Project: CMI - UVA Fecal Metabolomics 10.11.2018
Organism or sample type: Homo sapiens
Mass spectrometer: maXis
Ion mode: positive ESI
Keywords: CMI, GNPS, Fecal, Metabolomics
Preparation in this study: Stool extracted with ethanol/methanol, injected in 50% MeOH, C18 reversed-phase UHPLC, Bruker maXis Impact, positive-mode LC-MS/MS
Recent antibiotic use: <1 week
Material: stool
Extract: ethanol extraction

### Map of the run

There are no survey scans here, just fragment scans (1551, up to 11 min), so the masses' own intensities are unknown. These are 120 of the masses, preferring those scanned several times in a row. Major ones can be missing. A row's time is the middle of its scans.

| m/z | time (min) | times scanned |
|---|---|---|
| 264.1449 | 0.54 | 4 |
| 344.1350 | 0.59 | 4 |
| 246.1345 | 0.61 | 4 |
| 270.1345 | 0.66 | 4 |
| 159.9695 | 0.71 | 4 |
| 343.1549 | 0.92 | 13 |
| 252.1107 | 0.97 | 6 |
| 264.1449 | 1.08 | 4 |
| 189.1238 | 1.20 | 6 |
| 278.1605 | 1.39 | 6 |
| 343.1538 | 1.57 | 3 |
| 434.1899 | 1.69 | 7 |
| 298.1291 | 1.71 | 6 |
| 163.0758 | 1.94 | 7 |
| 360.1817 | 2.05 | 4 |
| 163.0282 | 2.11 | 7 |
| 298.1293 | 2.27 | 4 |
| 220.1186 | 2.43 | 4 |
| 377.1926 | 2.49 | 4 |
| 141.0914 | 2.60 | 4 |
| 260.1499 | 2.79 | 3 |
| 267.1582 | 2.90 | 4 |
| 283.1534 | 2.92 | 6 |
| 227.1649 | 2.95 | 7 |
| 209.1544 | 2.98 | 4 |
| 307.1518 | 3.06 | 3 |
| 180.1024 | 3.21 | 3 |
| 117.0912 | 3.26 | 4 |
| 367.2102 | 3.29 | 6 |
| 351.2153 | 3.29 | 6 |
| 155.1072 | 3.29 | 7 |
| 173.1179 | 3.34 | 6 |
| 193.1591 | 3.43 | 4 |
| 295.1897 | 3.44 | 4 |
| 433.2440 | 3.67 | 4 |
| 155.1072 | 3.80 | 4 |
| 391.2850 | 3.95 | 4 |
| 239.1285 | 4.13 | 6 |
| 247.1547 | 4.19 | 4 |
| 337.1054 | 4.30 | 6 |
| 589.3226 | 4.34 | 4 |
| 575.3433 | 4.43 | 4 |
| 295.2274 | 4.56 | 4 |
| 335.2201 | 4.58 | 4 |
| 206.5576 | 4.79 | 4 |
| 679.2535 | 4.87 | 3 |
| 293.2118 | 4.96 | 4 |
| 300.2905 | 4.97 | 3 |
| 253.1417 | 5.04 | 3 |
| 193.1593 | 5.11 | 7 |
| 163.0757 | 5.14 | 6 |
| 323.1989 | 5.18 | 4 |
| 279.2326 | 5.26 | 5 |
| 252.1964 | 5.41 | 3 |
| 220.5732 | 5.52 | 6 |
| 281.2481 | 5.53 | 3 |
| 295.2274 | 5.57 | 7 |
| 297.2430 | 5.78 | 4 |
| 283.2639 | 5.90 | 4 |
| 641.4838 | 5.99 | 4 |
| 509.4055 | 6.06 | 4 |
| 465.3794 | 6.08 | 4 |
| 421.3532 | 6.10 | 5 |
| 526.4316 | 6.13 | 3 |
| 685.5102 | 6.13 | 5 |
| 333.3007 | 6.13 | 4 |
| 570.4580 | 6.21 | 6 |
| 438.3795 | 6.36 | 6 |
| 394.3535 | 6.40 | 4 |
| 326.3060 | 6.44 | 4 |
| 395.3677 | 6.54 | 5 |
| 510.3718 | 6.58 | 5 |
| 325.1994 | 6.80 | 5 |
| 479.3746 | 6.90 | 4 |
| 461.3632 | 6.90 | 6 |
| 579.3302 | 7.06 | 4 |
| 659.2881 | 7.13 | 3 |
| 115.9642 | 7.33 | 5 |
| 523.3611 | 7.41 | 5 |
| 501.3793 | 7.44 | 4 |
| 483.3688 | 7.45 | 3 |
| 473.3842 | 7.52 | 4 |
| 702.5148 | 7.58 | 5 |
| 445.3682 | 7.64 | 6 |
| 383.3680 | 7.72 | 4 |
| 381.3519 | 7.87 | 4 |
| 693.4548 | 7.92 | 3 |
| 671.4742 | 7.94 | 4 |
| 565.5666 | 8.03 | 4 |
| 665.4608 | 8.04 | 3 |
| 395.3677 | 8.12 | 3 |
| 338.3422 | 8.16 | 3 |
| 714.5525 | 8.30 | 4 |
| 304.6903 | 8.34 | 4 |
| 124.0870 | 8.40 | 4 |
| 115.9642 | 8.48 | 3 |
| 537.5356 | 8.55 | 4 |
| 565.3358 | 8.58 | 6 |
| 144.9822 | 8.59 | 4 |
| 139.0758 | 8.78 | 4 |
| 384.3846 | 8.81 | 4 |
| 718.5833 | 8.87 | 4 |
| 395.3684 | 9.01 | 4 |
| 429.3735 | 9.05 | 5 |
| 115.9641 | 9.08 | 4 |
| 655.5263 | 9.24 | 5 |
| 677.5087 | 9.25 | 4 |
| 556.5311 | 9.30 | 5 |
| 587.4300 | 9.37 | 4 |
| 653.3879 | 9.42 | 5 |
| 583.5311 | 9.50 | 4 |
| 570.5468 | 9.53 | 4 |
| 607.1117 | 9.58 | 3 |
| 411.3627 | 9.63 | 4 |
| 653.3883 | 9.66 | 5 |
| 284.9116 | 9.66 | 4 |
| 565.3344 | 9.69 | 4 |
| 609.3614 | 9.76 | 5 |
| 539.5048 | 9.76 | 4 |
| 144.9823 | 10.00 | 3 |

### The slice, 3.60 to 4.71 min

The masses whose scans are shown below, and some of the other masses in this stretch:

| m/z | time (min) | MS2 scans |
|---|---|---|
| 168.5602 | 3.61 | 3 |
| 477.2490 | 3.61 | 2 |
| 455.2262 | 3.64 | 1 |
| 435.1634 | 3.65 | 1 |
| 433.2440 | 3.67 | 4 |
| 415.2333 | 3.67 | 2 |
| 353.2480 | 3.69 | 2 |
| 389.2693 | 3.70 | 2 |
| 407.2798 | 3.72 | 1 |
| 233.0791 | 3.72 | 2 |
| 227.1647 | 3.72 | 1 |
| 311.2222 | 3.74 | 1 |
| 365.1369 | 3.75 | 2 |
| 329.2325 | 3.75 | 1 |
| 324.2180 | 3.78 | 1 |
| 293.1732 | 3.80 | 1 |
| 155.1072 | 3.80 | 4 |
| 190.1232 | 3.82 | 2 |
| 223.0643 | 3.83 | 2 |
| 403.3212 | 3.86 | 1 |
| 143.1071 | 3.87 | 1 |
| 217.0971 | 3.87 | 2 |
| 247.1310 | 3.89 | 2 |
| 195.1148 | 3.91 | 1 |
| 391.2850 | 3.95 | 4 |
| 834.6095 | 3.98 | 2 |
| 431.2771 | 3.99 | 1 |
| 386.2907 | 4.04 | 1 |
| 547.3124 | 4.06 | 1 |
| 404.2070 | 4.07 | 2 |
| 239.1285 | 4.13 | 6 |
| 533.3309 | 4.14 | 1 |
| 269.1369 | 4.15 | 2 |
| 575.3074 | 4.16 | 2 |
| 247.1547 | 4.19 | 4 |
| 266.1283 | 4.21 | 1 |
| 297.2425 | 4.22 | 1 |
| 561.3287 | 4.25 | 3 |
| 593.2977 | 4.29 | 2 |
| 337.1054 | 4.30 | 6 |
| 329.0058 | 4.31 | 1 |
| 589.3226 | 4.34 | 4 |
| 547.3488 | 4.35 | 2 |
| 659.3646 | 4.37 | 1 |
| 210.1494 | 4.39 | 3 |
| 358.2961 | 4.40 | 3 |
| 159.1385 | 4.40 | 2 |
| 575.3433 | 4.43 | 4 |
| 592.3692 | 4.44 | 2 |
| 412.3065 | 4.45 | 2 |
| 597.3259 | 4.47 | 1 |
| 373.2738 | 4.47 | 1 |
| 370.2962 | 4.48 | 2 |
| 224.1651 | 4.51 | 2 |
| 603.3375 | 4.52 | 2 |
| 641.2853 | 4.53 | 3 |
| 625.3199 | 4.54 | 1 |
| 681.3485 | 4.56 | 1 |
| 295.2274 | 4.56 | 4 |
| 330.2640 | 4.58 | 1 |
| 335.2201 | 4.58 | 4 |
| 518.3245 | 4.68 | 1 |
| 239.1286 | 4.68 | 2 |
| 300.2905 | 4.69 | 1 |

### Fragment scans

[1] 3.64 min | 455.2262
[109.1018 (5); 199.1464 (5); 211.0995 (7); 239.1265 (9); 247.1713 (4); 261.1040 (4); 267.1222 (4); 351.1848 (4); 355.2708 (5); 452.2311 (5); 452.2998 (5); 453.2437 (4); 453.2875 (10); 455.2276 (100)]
Ion formula probably C21H36NaO9+. A better scan would help confirm this.

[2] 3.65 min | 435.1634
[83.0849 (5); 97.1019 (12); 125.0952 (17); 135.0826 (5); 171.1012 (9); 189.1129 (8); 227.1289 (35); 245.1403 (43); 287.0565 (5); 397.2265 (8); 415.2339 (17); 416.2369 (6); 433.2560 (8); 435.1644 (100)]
Ion formula probably C20H28NaO9+. Another ion of the same compound would help confirm this.

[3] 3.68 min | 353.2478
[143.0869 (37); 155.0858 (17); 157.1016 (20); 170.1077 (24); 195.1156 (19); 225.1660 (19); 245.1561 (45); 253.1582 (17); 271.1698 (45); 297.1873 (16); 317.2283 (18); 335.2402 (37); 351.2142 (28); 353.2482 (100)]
Ion formula C24H33O2+; adduct and structure open. A better scan would help confirm this.

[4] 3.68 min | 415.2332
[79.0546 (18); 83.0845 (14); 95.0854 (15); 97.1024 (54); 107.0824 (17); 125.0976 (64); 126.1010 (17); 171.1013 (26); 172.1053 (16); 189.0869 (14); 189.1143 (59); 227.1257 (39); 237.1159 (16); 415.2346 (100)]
Ion formula C21H35O8+; adduct and structure open. A better scan would help confirm this.

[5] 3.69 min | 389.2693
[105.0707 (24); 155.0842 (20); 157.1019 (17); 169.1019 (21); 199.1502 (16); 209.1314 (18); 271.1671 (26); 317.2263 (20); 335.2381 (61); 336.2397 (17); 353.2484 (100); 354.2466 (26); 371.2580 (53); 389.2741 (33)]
Tentatively 7-Ketodeoxycholic acid, CC(CCC(=O)O)C1CCC2C3C(=O)CC4CC(O)CCC4(C)C3CC(O)C12C (C24H38O5, [M+H-H2O]+). Likely class: Steroids and steroid derivatives.
Chance of each structure: 64% 7-Ketodeoxycholic acid, CC(CCC(=O)O)C1CCC2C3C(=O)CC4CC(O)CCC4(C)C3CC(O)C12C as [M+H-H2O]+ | 8% 3,12-Diketocholanic acid, CC(CCC(=O)O)C1CCC2C3CCC4CC(=O)CCC4(C)C3CC(=O)C12C as [M+H]+ | 28% none of these
Peak formulas, by exact mass: m/z 105.0707 C8H9+ | m/z 157.1019 C12H13+ | m/z 169.1019 C13H13+ | m/z 317.2263 C24H29+ | m/z 335.2381 C24H31O+ (loss of 3 H2O) | m/z 353.2484 C24H33O2+ (loss of 2 H2O) | m/z 371.2580 C24H35O3+ (loss of H2O)

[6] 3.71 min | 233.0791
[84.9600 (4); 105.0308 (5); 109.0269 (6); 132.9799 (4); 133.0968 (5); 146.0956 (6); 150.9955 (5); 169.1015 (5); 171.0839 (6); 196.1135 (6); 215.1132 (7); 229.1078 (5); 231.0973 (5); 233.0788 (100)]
Ion formula probably C11H14NaO4+. A better scan would help confirm this.

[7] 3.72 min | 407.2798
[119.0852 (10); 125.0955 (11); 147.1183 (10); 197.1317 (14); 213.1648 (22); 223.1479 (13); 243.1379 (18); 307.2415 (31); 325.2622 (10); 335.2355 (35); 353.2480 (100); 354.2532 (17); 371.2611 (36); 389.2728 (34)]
Appears at about the same time as scan 5, and the two masses fit one molecule, C24H38O5, as [M+H-H2O]+ there and [M+H]+ here. So this ion is probably C24H39O5+.
Chance of each structure for C24H38O5 [M+H]+: 19% 3-alpha-7-beta-12-keto, CC(CCC(=O)O)C1CCC2C3C(O)CC4CC(O)CCC4(C)C3CC(=O)C12C | 7% 3alpha,12beta-Dihydroxy-11-oxo-5beta-cholan-24-oic Acid, CC(CCC(=O)O)C1CCC2C3CCC4CC(O)CCC4(C)C3C(=O)C(O)C12C | 3% 7-Ketodeoxycholic acid, CC(CCC(=O)O)C1CCC2C3C(=O)CC4CC(O)CCC4(C)C3CC(O)C12C | 71% none of these
Peak formulas, by exact mass: m/z 119.0852 C9H11+ | m/z 125.0955 C8H13O+ | m/z 213.1648 C16H21+ | m/z 223.1479 C17H19+ | m/z 307.2415 C23H31+ | m/z 353.2480 C24H33O2+ (loss of 3 H2O)

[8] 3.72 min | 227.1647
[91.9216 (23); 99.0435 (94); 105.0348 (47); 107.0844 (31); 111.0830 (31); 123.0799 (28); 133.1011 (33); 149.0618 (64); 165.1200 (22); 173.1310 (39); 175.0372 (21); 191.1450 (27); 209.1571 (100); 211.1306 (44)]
Ion formula C13H23O3+; adduct and structure open. Much of the strong signal is not assigned to this ion.

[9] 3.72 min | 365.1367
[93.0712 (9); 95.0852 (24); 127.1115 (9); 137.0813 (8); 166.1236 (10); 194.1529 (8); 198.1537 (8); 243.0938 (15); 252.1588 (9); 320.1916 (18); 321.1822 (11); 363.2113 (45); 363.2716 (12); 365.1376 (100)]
Ion formula probably C20H22NaO5+. A better scan would help confirm this.

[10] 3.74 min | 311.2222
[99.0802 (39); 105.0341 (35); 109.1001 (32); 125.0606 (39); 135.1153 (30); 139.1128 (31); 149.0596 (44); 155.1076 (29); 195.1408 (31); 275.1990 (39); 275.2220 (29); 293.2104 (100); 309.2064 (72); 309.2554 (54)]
Ion formula C18H31O4+; adduct and structure open.

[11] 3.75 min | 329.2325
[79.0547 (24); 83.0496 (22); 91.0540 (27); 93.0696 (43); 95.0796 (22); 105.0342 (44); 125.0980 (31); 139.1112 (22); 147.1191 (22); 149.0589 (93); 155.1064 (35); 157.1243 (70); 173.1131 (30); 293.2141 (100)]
Ion formula probably C18H33O5+.

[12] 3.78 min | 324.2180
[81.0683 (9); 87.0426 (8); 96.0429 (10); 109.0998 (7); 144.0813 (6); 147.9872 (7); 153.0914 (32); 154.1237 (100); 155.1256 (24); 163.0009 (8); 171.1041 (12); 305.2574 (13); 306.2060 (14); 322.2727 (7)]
Ion formula probably C18H30NO4+.
Peak formulas, by exact mass: m/z 144.0813 C10H10N+ | m/z 153.0914 C9H13O2+ | m/z 154.1237 C9H16NO+ | m/z 171.1041 C12H13N+• | m/z 306.2060 C18H28NO3+ (loss of H2O)

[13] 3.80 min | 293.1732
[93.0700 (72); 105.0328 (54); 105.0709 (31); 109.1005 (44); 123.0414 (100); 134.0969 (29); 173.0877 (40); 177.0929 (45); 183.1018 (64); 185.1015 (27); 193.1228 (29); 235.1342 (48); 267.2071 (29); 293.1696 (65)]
Small ions: 134.0969 C9H12N+, 93.0700 C7H9+.

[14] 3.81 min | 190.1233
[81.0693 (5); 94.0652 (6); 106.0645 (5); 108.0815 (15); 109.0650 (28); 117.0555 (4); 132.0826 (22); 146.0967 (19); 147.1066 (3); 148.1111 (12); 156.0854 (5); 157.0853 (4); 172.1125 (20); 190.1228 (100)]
C12H16NO+; most likely C12H15NO as [M+H]+. No structure assigned.
Peak formulas, by exact mass: m/z 81.0693 C6H9+ | m/z 94.0652 C6H8N+ (loss of C6H8O) | m/z 106.0645 C7H8N+ (loss of C5H8O) | m/z 108.0815 C7H10N+ (loss of C5H6O) | m/z 109.0650 C7H9O+ (loss of C5H7N) | m/z 146.0967 C10H12N+ (loss of C2H4O) | m/z 172.1125 C12H14N+ (loss of H2O) | m/z 190.1228 C12H16NO+ precursor

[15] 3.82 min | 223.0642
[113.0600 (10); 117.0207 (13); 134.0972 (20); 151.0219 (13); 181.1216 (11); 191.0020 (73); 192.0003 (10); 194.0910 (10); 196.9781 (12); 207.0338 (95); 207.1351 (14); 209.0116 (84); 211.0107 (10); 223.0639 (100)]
Ion formula probably C9H19S3+. A better scan would help confirm this. Much of the strong signal is not assigned to this ion.

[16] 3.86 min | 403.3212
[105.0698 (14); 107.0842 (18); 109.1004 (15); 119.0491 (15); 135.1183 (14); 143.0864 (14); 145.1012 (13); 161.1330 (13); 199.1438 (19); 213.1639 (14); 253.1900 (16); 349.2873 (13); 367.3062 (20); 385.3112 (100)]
Ion formula C26H43O3+; adduct and structure open. Likely class: Steroids and steroid derivatives.
Peak formulas, by exact mass: m/z 105.0698 C8H9+ | m/z 109.1004 C8H13+ | m/z 119.0491 C8H7O+ | m/z 143.0864 C11H11+ | m/z 145.1012 C11H13+ | m/z 161.1330 C12H17+ | m/z 213.1639 C16H21+ | m/z 385.3112 C26H41O2+ (loss of H2O)

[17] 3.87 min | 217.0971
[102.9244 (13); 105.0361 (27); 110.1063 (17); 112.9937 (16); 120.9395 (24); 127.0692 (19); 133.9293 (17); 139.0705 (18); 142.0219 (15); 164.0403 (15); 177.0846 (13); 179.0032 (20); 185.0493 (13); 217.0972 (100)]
Ion formula probably C12H13N2O2+. A better scan would help confirm this. Much of the strong signal is not assigned to this ion.

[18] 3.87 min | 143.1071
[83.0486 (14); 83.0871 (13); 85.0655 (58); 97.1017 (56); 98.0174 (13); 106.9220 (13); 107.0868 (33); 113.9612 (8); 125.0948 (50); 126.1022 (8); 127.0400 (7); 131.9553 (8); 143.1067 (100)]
Ion formula C8H15O2+; adduct and structure open. A better scan would help confirm this.

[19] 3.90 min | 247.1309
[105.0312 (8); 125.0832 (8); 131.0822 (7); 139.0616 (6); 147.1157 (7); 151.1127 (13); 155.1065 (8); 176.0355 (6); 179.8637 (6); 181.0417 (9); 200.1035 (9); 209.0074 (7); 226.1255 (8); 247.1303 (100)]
Ion formula probably C13H20NaO3+.

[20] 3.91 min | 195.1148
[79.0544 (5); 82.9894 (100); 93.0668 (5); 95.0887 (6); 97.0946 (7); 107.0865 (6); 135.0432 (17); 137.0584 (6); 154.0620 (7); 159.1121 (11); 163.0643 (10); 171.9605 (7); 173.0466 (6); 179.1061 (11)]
Ion formula probably C8H20O3P+.
Peak formulas, by exact mass: m/z 79.0544 C6H7+ | m/z 82.9894 H4O3P+ | m/z 107.0865 C8H11+

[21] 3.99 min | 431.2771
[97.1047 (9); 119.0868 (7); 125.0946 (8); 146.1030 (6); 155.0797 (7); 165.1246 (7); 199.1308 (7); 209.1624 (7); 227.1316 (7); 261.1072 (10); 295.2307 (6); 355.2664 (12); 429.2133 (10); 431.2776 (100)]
Ion formula probably C24H40NaO5+. A better scan would help confirm this.

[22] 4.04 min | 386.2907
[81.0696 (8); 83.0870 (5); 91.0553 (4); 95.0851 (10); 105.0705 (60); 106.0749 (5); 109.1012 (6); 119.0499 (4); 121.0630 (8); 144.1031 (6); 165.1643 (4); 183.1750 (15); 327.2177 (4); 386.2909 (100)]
Ion formula C21H40NO5+; adduct and structure open.
Peak formulas, by exact mass: m/z 81.0696 C6H9+ | m/z 91.0553 C7H7+ | m/z 95.0851 C7H11+ | m/z 105.0705 C8H9+ | m/z 109.1012 C8H13+ | m/z 119.0499 C8H7O+ | m/z 165.1643 C12H21+ | m/z 183.1750 C12H23O+ | m/z 327.2177 C18H31O5+ (loss of C3H9N) | m/z 386.2909 C21H40NO5+ precursor

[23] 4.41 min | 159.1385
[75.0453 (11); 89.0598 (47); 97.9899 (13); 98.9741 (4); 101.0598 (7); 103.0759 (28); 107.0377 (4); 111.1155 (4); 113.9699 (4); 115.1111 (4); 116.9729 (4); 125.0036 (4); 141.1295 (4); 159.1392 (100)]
C9H19O2+; most likely C9H18O2 as [M+H]+. No structure assigned.
Chance of each structure for C9H18O2 [M+H]+: 35% Perlargonic acid, CCCCCCCCC(=O)O | 29% Methyl n-octanoate, CCCCCCCC(=O)OC | 3% 7-methyloctanoic acid, CC(C)CCCCCC(=O)O | 33% none of these
Peak formulas, by exact mass: m/z 101.0598 C5H9O2+ (loss of C4H10) | m/z 103.0759 C5H11O2+ (loss of C4H8) | m/z 115.1111 C7H15O+ (loss of C2H4O) | m/z 159.1392 C9H19O2+ precursor

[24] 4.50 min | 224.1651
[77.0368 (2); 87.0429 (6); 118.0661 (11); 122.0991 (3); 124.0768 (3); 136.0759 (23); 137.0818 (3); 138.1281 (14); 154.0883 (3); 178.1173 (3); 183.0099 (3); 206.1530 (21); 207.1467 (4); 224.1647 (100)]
Ion formula C13H22NO2+; adduct and structure open.
Peak formulas, by exact mass: m/z 118.0661 C8H8N+ | m/z 124.0768 C7H10NO+ | m/z 136.0759 C8H10NO+ (loss of C5H12O) | m/z 138.1281 C9H16N+ (loss of C4H6O2) | m/z 224.1647 C13H22NO2+ precursor

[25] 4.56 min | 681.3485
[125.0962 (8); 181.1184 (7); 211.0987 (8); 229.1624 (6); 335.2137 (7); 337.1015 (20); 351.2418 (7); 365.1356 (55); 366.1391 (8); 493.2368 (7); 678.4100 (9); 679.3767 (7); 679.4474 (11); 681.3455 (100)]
Small ions: 125.0962 C8H13O+.

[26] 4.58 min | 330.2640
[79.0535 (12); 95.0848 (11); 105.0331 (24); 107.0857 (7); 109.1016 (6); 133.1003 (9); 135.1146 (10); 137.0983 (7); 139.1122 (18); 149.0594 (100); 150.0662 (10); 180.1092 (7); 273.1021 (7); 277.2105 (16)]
Ion formula C18H36NO4+; adduct and structure open.
Peak formulas, by exact mass: m/z 79.0535 C6H7+ | m/z 95.0848 C7H11+ | m/z 105.0331 C7H5O+ | m/z 107.0857 C8H11+ | m/z 109.1016 C8H13+ | m/z 139.1122 C9H15O+ | m/z 149.0594 C9H9O2+

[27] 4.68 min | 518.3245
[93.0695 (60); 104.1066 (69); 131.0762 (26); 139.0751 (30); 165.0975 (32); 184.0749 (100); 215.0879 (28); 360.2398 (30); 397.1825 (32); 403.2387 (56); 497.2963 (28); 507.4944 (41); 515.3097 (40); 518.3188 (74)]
Level 3: LPC 18:3 | C26H48NO7P | [M+H]+. The chain is known only by its carbons and double bonds.
Peak formulas, by exact mass: m/z 93.0695 C7H9+ | m/z 104.1066 C5H14NO+ | m/z 139.0751 C8H11O2+ | m/z 403.2387 C24H36O3P+ | m/z 518.3188 C26H49NO7P+ precursor

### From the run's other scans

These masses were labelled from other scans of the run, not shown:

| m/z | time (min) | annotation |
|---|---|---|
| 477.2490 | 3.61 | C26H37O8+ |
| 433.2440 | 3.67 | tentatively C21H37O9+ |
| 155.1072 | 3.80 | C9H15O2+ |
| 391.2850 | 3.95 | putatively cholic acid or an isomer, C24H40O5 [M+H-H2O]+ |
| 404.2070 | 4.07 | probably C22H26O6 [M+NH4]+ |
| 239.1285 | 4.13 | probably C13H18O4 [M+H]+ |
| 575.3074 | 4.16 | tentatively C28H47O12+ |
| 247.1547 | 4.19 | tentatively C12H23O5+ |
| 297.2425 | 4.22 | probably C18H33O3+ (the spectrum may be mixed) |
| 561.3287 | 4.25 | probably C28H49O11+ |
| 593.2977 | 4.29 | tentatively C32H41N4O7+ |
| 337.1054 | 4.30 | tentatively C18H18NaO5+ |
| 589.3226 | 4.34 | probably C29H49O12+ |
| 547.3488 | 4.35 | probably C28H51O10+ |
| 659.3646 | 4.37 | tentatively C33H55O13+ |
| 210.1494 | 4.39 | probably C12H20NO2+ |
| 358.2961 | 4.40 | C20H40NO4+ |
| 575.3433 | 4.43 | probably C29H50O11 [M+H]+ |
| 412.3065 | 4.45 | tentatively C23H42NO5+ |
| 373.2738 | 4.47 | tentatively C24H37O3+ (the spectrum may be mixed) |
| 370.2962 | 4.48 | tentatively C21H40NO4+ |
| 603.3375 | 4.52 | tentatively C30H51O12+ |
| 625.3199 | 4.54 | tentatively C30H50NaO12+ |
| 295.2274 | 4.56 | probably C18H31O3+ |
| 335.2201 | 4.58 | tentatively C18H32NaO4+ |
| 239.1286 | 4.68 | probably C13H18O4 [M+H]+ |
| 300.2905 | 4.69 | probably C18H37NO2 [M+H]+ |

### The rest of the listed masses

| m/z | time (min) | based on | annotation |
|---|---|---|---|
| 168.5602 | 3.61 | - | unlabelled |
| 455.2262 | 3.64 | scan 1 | tentatively C21H36NaO9+ |
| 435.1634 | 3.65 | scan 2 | tentatively C20H28NaO9+ |
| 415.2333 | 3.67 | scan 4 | probably C21H35O8+ |
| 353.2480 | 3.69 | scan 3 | probably C24H33O2+ |
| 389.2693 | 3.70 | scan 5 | tentatively 7-Ketodeoxycholic acid, C24H38O5 [M+H-H2O]+ |
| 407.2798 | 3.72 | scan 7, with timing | probably [M+H]+ of the molecule that gives 389.2693 (tentatively 7-Ketodeoxycholic acid) |
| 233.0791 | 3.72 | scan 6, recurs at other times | tentatively C11H14NaO4+ (perhaps background, or a peak's tail) |
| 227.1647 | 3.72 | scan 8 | probably C13H23O3+ (the spectrum may be mixed) |
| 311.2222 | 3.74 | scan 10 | probably C18H31O4+ |
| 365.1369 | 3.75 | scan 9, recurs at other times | tentatively C20H22NaO5+ (perhaps background, or a peak's tail) |
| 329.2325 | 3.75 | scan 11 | tentatively C18H33O5+ |
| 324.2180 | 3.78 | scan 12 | tentatively C18H30NO4+ |
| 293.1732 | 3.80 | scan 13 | unlabelled |
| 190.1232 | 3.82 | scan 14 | probably C12H15NO [M+H]+ |
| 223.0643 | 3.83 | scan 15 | tentatively C9H19S3+ (the spectrum may be mixed) |
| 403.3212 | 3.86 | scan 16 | C26H43O3+ |
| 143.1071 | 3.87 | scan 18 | probably C8H15O2+ |
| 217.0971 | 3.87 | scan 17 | tentatively C12H13N2O2+ (the spectrum may be mixed) |
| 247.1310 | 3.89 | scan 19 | tentatively C13H20NaO3+ |
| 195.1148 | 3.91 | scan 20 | tentatively C8H20O3P+ |
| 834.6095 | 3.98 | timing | probably [2M+NH4]+ of the molecule that gives 391.2850 (putatively cholic acid or an isomer) |
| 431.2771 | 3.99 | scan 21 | tentatively C24H40NaO5+ |
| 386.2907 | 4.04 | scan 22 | C21H40NO5+ |
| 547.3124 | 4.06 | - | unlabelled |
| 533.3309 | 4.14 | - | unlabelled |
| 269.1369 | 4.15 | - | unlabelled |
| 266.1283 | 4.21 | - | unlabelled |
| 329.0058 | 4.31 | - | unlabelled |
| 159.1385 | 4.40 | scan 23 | probably C9H18O2 [M+H]+ |
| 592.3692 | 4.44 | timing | probably [M+NH4]+ of the molecule that gives 575.3433 (C29H50O11) |
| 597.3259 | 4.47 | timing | probably [M+Na]+ of the molecule that gives 575.3433 (C29H50O11) |
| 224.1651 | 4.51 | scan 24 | C13H22NO2+ |
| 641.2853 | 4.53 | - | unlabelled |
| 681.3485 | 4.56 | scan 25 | unlabelled |
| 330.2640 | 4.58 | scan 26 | C18H36NO4+ |
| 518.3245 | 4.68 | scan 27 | LPC 18:3, C26H48NO7P [M+H]+ |

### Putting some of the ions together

- At 3.70 min, 2 masses probably come from one molecule, tentatively 7-Ketodeoxycholic acid (C24H38O5): 389.2693 [M+H-H2O]+ and 407.2798 [M+H]+.
- At 3.95 min, 2 masses probably come from one molecule, putatively cholic acid or an isomer (C24H40O5): 391.2850 [M+H-H2O]+ and 834.6095 [2M+NH4]+.
- At 4.43 min, 3 masses probably come from one molecule, C29H50O11: 575.3433 [M+H]+, 597.3259 [M+Na]+ and 592.3692 [M+NH4]+.